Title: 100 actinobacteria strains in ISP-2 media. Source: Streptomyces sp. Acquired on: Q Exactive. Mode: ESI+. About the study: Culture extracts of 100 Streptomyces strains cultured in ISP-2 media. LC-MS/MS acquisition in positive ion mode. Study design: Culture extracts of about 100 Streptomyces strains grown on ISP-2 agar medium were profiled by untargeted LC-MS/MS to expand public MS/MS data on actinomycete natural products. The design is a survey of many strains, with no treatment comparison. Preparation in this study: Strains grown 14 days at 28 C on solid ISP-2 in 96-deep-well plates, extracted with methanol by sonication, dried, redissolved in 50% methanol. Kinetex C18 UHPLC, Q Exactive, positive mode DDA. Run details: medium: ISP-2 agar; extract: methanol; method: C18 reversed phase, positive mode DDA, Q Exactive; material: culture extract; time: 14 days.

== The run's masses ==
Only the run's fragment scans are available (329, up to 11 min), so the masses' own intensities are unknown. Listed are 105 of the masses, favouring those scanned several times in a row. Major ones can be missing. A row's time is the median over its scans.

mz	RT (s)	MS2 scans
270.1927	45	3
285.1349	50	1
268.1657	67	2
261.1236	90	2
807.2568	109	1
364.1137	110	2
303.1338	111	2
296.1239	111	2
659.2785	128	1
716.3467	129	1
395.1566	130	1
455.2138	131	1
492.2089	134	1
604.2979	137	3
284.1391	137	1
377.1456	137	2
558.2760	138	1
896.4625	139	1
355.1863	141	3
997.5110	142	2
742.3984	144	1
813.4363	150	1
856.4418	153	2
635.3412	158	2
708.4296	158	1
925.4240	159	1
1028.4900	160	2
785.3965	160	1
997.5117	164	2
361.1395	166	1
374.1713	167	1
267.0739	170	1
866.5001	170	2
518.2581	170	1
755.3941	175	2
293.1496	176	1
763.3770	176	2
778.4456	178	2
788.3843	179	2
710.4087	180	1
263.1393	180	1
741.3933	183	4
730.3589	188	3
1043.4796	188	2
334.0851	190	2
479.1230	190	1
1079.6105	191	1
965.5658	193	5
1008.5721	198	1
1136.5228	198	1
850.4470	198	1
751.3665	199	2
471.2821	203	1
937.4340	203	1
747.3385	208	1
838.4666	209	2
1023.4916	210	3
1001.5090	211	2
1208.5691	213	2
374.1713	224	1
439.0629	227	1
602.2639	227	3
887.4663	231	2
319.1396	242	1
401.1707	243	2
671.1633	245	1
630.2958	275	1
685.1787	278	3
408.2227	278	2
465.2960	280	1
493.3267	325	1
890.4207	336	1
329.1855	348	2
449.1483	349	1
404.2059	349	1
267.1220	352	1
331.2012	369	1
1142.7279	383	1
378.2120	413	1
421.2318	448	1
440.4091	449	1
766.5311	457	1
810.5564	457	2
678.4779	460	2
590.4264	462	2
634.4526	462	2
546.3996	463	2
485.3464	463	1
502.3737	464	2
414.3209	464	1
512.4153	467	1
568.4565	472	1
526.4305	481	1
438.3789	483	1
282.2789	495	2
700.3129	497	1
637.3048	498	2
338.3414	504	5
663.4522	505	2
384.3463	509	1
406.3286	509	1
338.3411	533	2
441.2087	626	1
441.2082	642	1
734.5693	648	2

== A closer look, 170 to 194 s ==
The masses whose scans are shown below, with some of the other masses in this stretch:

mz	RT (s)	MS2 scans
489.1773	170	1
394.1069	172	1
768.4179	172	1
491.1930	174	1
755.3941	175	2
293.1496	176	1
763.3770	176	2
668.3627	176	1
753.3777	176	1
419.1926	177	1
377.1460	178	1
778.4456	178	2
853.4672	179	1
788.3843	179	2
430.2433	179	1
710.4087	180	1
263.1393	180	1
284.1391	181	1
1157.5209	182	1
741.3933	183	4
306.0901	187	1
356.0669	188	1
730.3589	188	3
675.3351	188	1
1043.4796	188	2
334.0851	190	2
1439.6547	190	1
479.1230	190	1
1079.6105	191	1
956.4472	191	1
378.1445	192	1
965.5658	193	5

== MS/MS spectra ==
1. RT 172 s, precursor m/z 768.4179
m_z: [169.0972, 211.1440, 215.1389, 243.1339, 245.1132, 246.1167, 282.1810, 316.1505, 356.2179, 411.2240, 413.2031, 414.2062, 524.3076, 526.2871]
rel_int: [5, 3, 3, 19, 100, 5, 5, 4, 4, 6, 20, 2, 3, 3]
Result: Best ion formula, uncertain: C35H58N7O12+.
Annotated peaks: m/z 282.1810 C14H24N3O3+; m/z 245.1132 C10H17N2O5+; m/z 243.1339 C11H19N2O4+; m/z 169.0972 C8H13N2O2+

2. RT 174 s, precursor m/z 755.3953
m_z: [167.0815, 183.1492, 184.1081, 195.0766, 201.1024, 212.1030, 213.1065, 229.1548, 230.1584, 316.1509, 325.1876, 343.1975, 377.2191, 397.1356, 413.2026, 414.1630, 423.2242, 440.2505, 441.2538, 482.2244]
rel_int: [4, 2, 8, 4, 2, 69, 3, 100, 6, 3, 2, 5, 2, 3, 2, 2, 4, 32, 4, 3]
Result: Ion C33H55N8O12+, likely [M+H]+ of C33H54N8O12; structure open.
Annotated peaks: m/z 229.1548 C11H21N2O3+; m/z 212.1030 C9H14N3O3+; m/z 184.1081 C8H14N3O2+; m/z 167.0815 C8H11N2O2+

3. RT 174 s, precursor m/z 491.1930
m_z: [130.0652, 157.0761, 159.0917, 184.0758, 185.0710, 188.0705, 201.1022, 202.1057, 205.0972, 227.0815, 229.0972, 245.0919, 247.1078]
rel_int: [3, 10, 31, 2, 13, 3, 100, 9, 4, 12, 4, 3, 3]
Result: Ion formula C26H27N4O6+; adduct and structure open.
Annotated peaks: m/z 227.0815 C13H11N2O2+; m/z 201.1022 C12H13N2O+; m/z 185.0710 C11H9N2O+; m/z 159.0917 C10H11N2+; m/z 157.0761 C10H9N2+

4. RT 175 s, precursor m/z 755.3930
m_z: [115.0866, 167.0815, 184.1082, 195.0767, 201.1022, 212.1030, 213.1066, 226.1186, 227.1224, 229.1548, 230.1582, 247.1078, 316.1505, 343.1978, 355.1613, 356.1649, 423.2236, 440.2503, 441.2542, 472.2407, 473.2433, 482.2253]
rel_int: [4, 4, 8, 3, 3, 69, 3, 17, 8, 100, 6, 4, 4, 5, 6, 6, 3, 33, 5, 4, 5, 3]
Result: Ion C33H55N8O12+, likely [M+H]+ of C33H54N8O12; structure open.
Annotated peaks: m/z 229.1548 C11H21N2O3+; m/z 226.1186 C10H16N3O3+; m/z 212.1030 C9H14N3O3+; m/z 184.1082 C8H14N3O2+; m/z 167.0815 C8H11N2O2+; m/z 115.0866 C5H11N2O+

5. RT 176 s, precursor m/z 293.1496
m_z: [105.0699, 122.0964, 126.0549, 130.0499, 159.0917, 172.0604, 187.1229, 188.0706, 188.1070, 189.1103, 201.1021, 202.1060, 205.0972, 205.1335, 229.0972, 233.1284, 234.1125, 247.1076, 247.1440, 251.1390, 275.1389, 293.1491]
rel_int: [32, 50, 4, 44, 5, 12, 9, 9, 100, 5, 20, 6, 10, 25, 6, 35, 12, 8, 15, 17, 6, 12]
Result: Tentatively 2-acetamido-5-oxo-5-(2-phenylethylamino)pentanoic acid, CC(=O)NC(CCC(=O)NCCc1ccccc1)C(=O)O (C15H20N2O4, [M+H]+). Class: Carboxylic acids and derivatives.
Ranked candidates for C15H20N2O4 [M+H]+: 2-acetamido-5-oxo-5-(2-phenylethylamino)pentanoic acid, CC(=O)NC(CCC(=O)NCCc1ccccc1)C(=O)O (68%); other (32%)
Annotated peaks: m/z 293.1491 C15H21N2O4+ precursor; m/z 275.1389 C15H19N2O3+ (H2O lost); m/z 251.1390 C13H19N2O3+ (C2H2O lost); m/z 247.1440 C14H19N2O2+ (CH2O2 lost); m/z 247.1076 C13H15N2O3+ (C2H6O lost); m/z 234.1125 C13H16NO3+ (C2H5NO lost); m/z 233.1284 C13H17N2O2+ (C2H4O2 lost); m/z 229.0972 C13H13N2O2+; m/z 205.1335 C12H17N2O+ (C3H4O3 lost); m/z 205.0972 C11H13N2O2+ (C4H8O2 lost); m/z 201.1021 C12H13N2O+ (C3H8O3 lost); m/z 188.1070 C12H14NO+ (C3H7NO3 lost); m/z 188.0706 C11H10NO2+ (C4H11NO2 lost); m/z 187.1229 C12H15N2+ (C3H6O4 lost); m/z 172.0604 C7H10NO4+ (C8H11N lost); m/z 159.0917 C10H11N2+ (C5H10O4 lost); m/z 130.0499 C5H8NO3+ (C10H13NO lost); m/z 126.0549 C6H8NO2+ (C9H13NO2 lost); m/z 122.0964 C8H12N+ (C7H9NO4 lost); m/z 105.0699 C8H9+ (C7H12N2O4 lost)

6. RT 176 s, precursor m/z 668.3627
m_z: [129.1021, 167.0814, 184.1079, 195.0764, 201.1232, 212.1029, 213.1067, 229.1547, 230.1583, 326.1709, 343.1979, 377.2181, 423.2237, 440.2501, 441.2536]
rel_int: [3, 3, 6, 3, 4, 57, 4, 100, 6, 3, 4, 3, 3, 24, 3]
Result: Ion C30H50N7O10+, likely [M+H]+ of C30H49N7O10; structure open. Class: Peptidomimetics.
Annotated peaks: m/z 229.1547 C11H21N2O3+; m/z 212.1029 C9H14N3O3+; m/z 201.1232 C9H17N2O3+; m/z 184.1079 C8H14N3O2+

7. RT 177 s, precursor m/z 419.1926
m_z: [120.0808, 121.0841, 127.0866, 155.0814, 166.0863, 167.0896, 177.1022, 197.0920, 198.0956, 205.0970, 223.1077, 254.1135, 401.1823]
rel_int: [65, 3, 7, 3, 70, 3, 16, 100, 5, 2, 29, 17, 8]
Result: Ion C20H27N4O6+, likely [M+H]+ of C20H26N4O6; structure open.
Annotated peaks: m/z 401.1823 C20H25N4O5+ (H2O lost); m/z 254.1135 C11H16N3O4+ (C9H11NO2 lost); m/z 223.1077 C11H15N2O3+ (C9H12N2O3 lost); m/z 197.0920 C9H13N2O3+; m/z 177.1022 C10H13N2O+; m/z 166.0863 C9H12NO2+; m/z 127.0866 C6H11N2O+; m/z 120.0808 C8H10N+

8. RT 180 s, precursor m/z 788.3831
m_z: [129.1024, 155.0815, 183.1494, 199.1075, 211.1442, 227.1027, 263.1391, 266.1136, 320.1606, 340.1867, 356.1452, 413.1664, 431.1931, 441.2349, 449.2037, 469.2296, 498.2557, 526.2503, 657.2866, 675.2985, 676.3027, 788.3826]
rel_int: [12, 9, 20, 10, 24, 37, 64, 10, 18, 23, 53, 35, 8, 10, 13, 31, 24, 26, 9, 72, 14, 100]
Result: Ion C37H54N7O12+, likely [M+H]+ of C37H53N7O12; structure open.
Ranked candidates for C37H53N7O12 [M+H]+: CCC(C)C(N)C(=O)N1CCCC1C(=O)NC(CCC(=O)O)C(=O)NC(CCC(=O)O)C(=O)NCC(=O)N1CCCC1C(=O)NC(Cc1ccccc1)C(=O)O (in silico) (13%); other (87%)
Annotated peaks: m/z 788.3826 C37H54N7O12+ precursor; m/z 675.2985 C31H43N6O11+ (C6H11NO lost); m/z 657.2866 C31H41N6O10+ (C6H13NO2 lost); m/z 526.2503 C23H36N5O9+; m/z 263.1391 C14H19N2O3+; m/z 227.1027 C10H15N2O4+; m/z 211.1442 C11H19N2O2+; m/z 199.1075 C9H15N2O3+; m/z 183.1494 C10H19N2O+; m/z 155.0815 C7H11N2O2+; m/z 129.1024 C6H13N2O+

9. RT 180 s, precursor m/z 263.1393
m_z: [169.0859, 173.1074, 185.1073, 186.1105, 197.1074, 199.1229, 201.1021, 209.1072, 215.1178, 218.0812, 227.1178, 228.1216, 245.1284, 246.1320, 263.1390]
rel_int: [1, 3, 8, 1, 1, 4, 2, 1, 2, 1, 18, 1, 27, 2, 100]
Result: Ion formula C14H19N2O3+; adduct and structure open.
Annotated peaks: m/z 263.1390 C14H19N2O3+ precursor; m/z 245.1284 C14H17N2O2+ (H2O lost); m/z 227.1178 C14H15N2O+ (2 H2O lost); m/z 215.1178 C13H15N2O+ (CH4O2 lost); m/z 201.1021 C12H13N2O+ (C2H6O2 lost); m/z 199.1229 C13H15N2+ (CH2O2 + H2O lost); m/z 197.1074 C13H13N2+; m/z 185.1073 C12H13N2+ (C2H6O3 lost); m/z 173.1074 C11H13N2+ (C3H6O3 lost); m/z 169.0859 C9H13O3+ (C5H6N2 lost)

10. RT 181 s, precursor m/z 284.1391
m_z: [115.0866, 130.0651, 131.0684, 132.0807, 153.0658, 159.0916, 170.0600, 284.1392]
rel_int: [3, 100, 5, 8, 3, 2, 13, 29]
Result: C16H17N3O2, seen as [M+H]+. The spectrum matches cyclo(L-Trp-L-Pro), O=C1NC(Cc2c[nH]c3ccccc23)C(=O)N2CCCC12 (MSI level 2). Compound class: Carboxylic acids and derivatives.
Annotated peaks: m/z 284.1392 C16H18N3O2+ precursor; m/z 170.0600 C11H8NO+ (C5H10N2O lost); m/z 159.0916 C10H11N2+ tryptophan immonium; m/z 153.0658 C7H9N2O2+ (*C1NC(=O)C2CCCN2C1=O); m/z 132.0807 C9H10N+ (*Cc1c[nH]c2ccccc12); m/z 130.0651 C9H8N+ indolylmethyl (quinolinium); m/z 115.0866 C5H11N2O+ (C11H7NO lost)

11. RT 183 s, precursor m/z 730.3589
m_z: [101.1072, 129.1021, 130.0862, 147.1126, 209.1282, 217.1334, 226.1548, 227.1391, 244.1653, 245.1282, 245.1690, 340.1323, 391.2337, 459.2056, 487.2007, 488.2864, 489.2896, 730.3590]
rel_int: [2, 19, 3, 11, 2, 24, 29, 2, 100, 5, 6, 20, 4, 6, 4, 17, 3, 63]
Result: Ion C35H52N7O8S+, likely [M+H]+ of C35H51N7O8S; structure open.
Ranked candidates for C35H51N7O8S [M+H]+: CSCCC(NC(=O)C1CCC(=O)N1)C(=O)N1CCCC1C(=O)NC(Cc1ccccc1)C(=O)N1CCCC1C(=O)NC(CCCCN)C(=O)O (in silico) (23%); other (77%)
Annotated peaks: m/z 730.3590 C35H52N7O8S+ precursor; m/z 245.1282 C14H17N2O2+; m/z 244.1653 C11H22N3O3+; m/z 226.1548 C11H20N3O2+; m/z 217.1334 C13H17N2O+; m/z 147.1126 C6H15N2O2+; m/z 129.1021 C6H13N2O+

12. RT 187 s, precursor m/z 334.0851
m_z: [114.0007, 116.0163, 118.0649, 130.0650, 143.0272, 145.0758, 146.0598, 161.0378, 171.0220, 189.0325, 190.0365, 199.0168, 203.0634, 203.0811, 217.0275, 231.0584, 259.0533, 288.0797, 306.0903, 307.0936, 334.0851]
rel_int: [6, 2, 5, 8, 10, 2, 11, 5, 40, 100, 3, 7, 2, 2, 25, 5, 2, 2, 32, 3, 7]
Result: Ion C15H16N3O4S+, likely [M+H]+ of C15H15N3O4S; structure open. Class: Carboxylic acids and derivatives.
Ranked candidates for C15H15N3O4S [M+H]+: O=C(O)CNC(=O)C1CSC(c2c[nH]c3ccccc23)C(=O)N1 (in silico) (15%); O=CN1C(C(=O)NCC(=O)O)CSC1c1c[nH]c2ccccc12 (in silico) (3%); other (82%)
Annotated peaks: m/z 334.0851 C15H16N3O4S+ precursor; m/z 306.0903 C14H16N3O3S+ (CO lost); m/z 231.0584 C12H11N2OS+ (C3H5NO3 lost); m/z 217.0275 C7H9N2O4S+ (C8H7N lost); m/z 199.0168 C7H7N2O3S+ (C8H9NO lost); m/z 146.0598 C9H8NO+ (C6H8N2O3S lost); m/z 143.0272 C5H7N2OS+ (C10H9NO3 lost); m/z 130.0650 C9H8N+; m/z 118.0649 C8H8N+; m/z 114.0007 C4H4NOS+

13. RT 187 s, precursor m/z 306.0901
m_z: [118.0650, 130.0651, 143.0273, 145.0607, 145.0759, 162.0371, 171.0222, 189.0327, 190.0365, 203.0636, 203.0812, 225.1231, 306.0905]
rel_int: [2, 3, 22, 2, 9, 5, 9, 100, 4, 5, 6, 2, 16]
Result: Best ion formula, uncertain: C14H16N3O3S+.
Annotated peaks: m/z 306.0905 C14H16N3O3S+ precursor; m/z 203.0812 C11H11N2O2+ (C3H5NOS lost); m/z 203.0636 C11H11N2S+ (C3H5NO3 lost); m/z 189.0327 C6H9N2O3S+ (C8H7N lost); m/z 171.0222 C6H7N2O2S+ (C8H9NO lost); m/z 162.0371 C9H8NS+ (C5H8N2O3 lost); m/z 145.0759 C9H9N2+ (C5H7NO3S lost); m/z 143.0273 C5H7N2OS+ (C9H9NO2 lost)

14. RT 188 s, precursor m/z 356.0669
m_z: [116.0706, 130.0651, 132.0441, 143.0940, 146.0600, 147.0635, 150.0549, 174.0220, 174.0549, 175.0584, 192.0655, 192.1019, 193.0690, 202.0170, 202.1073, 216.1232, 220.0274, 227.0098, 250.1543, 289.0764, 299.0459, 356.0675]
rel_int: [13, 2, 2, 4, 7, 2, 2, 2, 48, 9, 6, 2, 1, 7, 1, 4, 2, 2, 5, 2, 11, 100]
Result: Comes out with scan 12, and the two masses fit one molecule, C15H15N3O4S, as [M+H]+ there and [M+Na]+ here. That would make the ion C15H15N3NaO4S+.
Annotated peaks: m/z 356.0675 C15H15N3NaO4S+ precursor; m/z 299.0459 C13H12N2NaO3S+ (C2H3NO lost); m/z 202.0170 C7H8NO4S+ (C8H7N2Na lost); m/z 192.1019 C11H14NO2+ (C4HN2NaO2S lost); m/z 192.0655 C10H10NO3+ (C5H5N2NaOS lost); m/z 174.0549 C10H8NO2+ (C5H7N2NaO2S lost); m/z 146.0600 C9H8NO+; m/z 130.0651 C9H8N+; m/z 116.0706 C5H10NO2+

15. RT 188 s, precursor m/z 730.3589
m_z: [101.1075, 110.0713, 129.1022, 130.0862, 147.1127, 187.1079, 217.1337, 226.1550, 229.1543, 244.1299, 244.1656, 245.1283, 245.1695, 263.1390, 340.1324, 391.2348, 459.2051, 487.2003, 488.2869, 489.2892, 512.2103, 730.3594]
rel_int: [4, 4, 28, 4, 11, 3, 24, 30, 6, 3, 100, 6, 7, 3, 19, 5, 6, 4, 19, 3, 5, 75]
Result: Ion C35H52N7O8S+, likely [M+H]+ of C35H51N7O8S; structure open.
Ranked candidates for C35H51N7O8S [M+H]+: CSCCC(NC(=O)C1CCC(=O)N1)C(=O)N1CCCC1C(=O)NC(Cc1ccccc1)C(=O)N1CCCC1C(=O)NC(CCCCN)C(=O)O (in silico) (23%); other (77%)
Annotated peaks: m/z 730.3594 C35H52N7O8S+ precursor; m/z 245.1283 C14H17N2O2+; m/z 244.1656 C11H22N3O3+; m/z 229.1543 C11H21N2O3+; m/z 226.1550 C11H20N3O2+; m/z 217.1337 C13H17N2O+; m/z 147.1127 C6H15N2O2+; m/z 130.0862 C6H12NO2+; m/z 129.1022 C6H13N2O+; m/z 110.0713 C5H8N3+

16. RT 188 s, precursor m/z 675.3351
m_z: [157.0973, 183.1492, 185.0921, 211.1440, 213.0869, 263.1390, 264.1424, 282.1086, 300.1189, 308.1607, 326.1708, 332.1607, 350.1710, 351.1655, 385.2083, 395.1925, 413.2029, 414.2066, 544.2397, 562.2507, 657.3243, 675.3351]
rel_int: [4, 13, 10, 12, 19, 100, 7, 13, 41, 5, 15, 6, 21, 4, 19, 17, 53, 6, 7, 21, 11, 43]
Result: Ion C32H47N6O10+, likely [M+H]+ of C32H46N6O10; structure open. Class: Peptidomimetics.
Annotated peaks: m/z 675.3351 C32H47N6O10+ precursor; m/z 657.3243 C32H45N6O9+ (H2O lost); m/z 562.2507 C26H36N5O9+ (C6H11NO lost); m/z 544.2397 C26H34N5O8+ (C6H13NO2 lost); m/z 413.2029 C18H29N4O7+; m/z 350.1710 C17H24N3O5+; m/z 332.1607 C17H22N3O4+; m/z 326.1708 C15H24N3O5+; m/z 308.1607 C15H22N3O4+; m/z 300.1189 C12H18N3O6+; m/z 282.1086 C12H16N3O5+; m/z 263.1390 C14H19N2O3+; m/z 213.0869 C9H13N2O4+; m/z 211.1440 C11H19N2O2+; m/z 185.0921 C8H13N2O3+; m/z 183.1492 C10H19N2O+; m/z 157.0973 C7H13N2O2+

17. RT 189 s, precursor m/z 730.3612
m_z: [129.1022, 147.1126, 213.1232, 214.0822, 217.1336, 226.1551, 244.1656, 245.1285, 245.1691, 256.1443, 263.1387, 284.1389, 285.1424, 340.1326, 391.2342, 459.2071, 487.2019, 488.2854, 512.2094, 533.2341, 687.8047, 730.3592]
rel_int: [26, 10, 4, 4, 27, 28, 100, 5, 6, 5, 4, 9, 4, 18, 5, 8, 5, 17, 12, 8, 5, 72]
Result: Ion C35H52N7O8S+, likely [M+H]+ of C35H51N7O8S; structure open.
Ranked candidates for C35H51N7O8S [M+H]+: CSCCC(NC(=O)C1CCC(=O)N1)C(=O)N1CCCC1C(=O)NC(Cc1ccccc1)C(=O)N1CCCC1C(=O)NC(CCCCN)C(=O)O (in silico) (23%); other (77%)
Annotated peaks: m/z 730.3592 C35H52N7O8S+ precursor; m/z 487.2019 C24H31N4O5S+; m/z 285.1424 C17H21N2S+; m/z 263.1387 C14H19N2O3+; m/z 245.1285 C14H17N2O2+; m/z 244.1656 C11H22N3O3+; m/z 226.1551 C11H20N3O2+; m/z 217.1336 C13H17N2O+; m/z 147.1126 C6H15N2O2+; m/z 129.1022 C6H13N2O+

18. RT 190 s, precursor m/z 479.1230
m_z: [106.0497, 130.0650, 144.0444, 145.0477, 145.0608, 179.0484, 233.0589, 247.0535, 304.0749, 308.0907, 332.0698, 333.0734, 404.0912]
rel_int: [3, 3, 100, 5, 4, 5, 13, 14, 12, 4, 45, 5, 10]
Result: Ranked ion formulas (unconfirmed): C20H23N4O8S+, score 0.10. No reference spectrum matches.

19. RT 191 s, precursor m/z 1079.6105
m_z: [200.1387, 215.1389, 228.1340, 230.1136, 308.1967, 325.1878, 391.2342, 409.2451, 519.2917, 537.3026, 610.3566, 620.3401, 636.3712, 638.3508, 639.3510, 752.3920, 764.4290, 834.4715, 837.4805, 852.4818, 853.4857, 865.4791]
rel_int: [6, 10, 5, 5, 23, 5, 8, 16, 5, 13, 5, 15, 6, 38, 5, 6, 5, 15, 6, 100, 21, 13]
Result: [M+H]+ of C49H82N12O15; a weak lead is CCC(C)C(NC(=O)C(N)CC(N)=O)C(=O)N1CCCC1C(=O)N1CCCC1C(=O)NC(CC(C)C)C(=O)NC(C(=O)NC(CCC(N)=O)C(=O)NC(C(=O)N1CCCC1C(=O)NC(C(=O)O)C(C)C)C(C)O)C(C)O or something close to it. Class: Polypeptides.
Ranked candidates for C49H82N12O15 [M+H]+: CCC(C)C(NC(=O)C(N)CC(N)=O)C(=O)N1CCCC1C(=O)N1CCCC1C(=O)NC(CC(C)C)C(=O)NC(C(=O)NC(CCC(N)=O)C(=O)NC(C(=O)N1CCCC1C(=O)NC(C(=O)O)C(C)C)C(C)O)C(C)O (23%); other (77%)
Annotated peaks: m/z 308.1967 C16H26N3O3+; m/z 228.1340 C10H18N3O3+; m/z 215.1389 C10H19N2O3+; m/z 200.1387 C9H18N3O2+

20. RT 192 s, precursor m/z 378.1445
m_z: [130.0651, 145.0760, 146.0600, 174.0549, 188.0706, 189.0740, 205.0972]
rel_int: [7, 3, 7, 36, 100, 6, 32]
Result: Ion C21H20N3O4+, likely [M+H]+ of C21H19N3O4; structure open.
Annotated peaks: m/z 205.0972 C11H13N2O2+ (C10H7NO2 lost); m/z 188.0706 C11H10NO2+ (C10H10N2O2 lost); m/z 174.0549 C10H8NO2+; m/z 146.0600 C9H8NO+; m/z 130.0651 C9H8N+

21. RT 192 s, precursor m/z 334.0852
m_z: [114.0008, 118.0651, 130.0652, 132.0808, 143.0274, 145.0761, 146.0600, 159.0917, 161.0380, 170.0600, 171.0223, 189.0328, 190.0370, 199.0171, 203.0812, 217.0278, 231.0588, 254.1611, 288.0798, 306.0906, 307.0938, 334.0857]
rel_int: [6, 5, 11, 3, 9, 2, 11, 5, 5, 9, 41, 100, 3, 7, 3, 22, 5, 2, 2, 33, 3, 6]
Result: Ion C15H16N3O4S+, likely [M+H]+ of C15H15N3O4S; structure open. Class: Carboxylic acids and derivatives.
Ranked candidates for C15H15N3O4S [M+H]+: O=C(O)CNC(=O)C1CSC(c2c[nH]c3ccccc23)C(=O)N1 (in silico) (15%); O=CN1C(C(=O)NCC(=O)O)CSC1c1c[nH]c2ccccc12 (in silico) (3%); other (82%)
Annotated peaks: m/z 334.0857 C15H16N3O4S+ precursor; m/z 306.0906 C14H16N3O3S+ (CO lost); m/z 231.0588 C12H11N2OS+ (C3H5NO3 lost); m/z 217.0278 C7H9N2O4S+ (C8H7N lost); m/z 199.0171 C7H7N2O3S+ (C8H9NO lost); m/z 159.0917 C10H11N2+ (C5H5NO4S lost); m/z 146.0600 C9H8NO+ (C6H8N2O3S lost); m/z 143.0274 C5H7N2OS+ (C10H9NO3 lost); m/z 130.0652 C9H8N+; m/z 118.0651 C8H8N+; m/z 114.0008 C4H4NOS+

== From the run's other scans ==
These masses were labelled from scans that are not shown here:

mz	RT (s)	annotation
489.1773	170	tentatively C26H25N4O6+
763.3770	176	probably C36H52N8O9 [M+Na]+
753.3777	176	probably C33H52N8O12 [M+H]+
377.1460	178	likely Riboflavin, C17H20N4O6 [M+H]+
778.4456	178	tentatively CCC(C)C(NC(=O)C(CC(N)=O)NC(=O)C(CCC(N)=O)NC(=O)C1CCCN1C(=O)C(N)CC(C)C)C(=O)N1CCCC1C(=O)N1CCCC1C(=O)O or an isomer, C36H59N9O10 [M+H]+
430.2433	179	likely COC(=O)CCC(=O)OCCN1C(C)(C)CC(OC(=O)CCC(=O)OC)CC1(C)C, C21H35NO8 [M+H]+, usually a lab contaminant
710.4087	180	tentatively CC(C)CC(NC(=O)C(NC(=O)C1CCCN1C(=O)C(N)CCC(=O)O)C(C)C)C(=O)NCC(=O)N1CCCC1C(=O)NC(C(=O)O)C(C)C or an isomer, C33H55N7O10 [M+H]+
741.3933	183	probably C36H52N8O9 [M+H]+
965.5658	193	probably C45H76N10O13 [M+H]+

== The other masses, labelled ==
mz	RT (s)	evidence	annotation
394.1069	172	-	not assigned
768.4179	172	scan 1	tentatively C35H58N7O12+
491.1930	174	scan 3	C26H27N4O6+
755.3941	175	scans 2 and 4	probably C33H54N8O12 [M+H]+
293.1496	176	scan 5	tentatively 2-acetamido-5-oxo-5-(2-phenylethylamino)pentanoic acid, C15H20N2O4 [M+H]+
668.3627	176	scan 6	probably C30H49N7O10 [M+H]+
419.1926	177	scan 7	probably C20H26N4O6 [M+H]+
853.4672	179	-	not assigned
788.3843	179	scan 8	probably C37H53N7O12 [M+H]+
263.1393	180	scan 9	C14H19N2O3+
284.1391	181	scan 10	putatively cyclo(L-Trp-L-Pro), C16H17N3O2 [M+H]+
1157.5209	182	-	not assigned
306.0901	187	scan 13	tentatively C14H16N3O3S+
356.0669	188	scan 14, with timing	probably [M+Na]+ of the molecule that gives 334.0851 (C15H15N3O4S)
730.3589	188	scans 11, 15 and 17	probably C35H51N7O8S [M+H]+
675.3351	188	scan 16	probably C32H46N6O10 [M+H]+
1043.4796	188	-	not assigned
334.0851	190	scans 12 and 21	probably C15H15N3O4S [M+H]+
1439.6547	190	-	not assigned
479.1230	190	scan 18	not assigned
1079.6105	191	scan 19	tentatively CCC(C)C(NC(=O)C(N)CC(N)=O)C(=O)N1CCCC1C(=O)N1CCCC1C(=O)NC(CC(C)C)C(=O)NC(C(=O)NC(CCC(N)=O)C(=O)NC(C(=O)N1CCCC1C(=O)NC(C(=O)O)C(C)C)C(C)O)C(C)O or an isomer, C49H82N12O15 [M+H]+
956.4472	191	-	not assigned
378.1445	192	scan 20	probably C21H19N3O4 [M+H]+

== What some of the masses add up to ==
- At 190 s, 2 masses probably come from one molecule, C15H15N3O4S: 334.0851 [M+H]+ and 356.0669 [M+Na]+.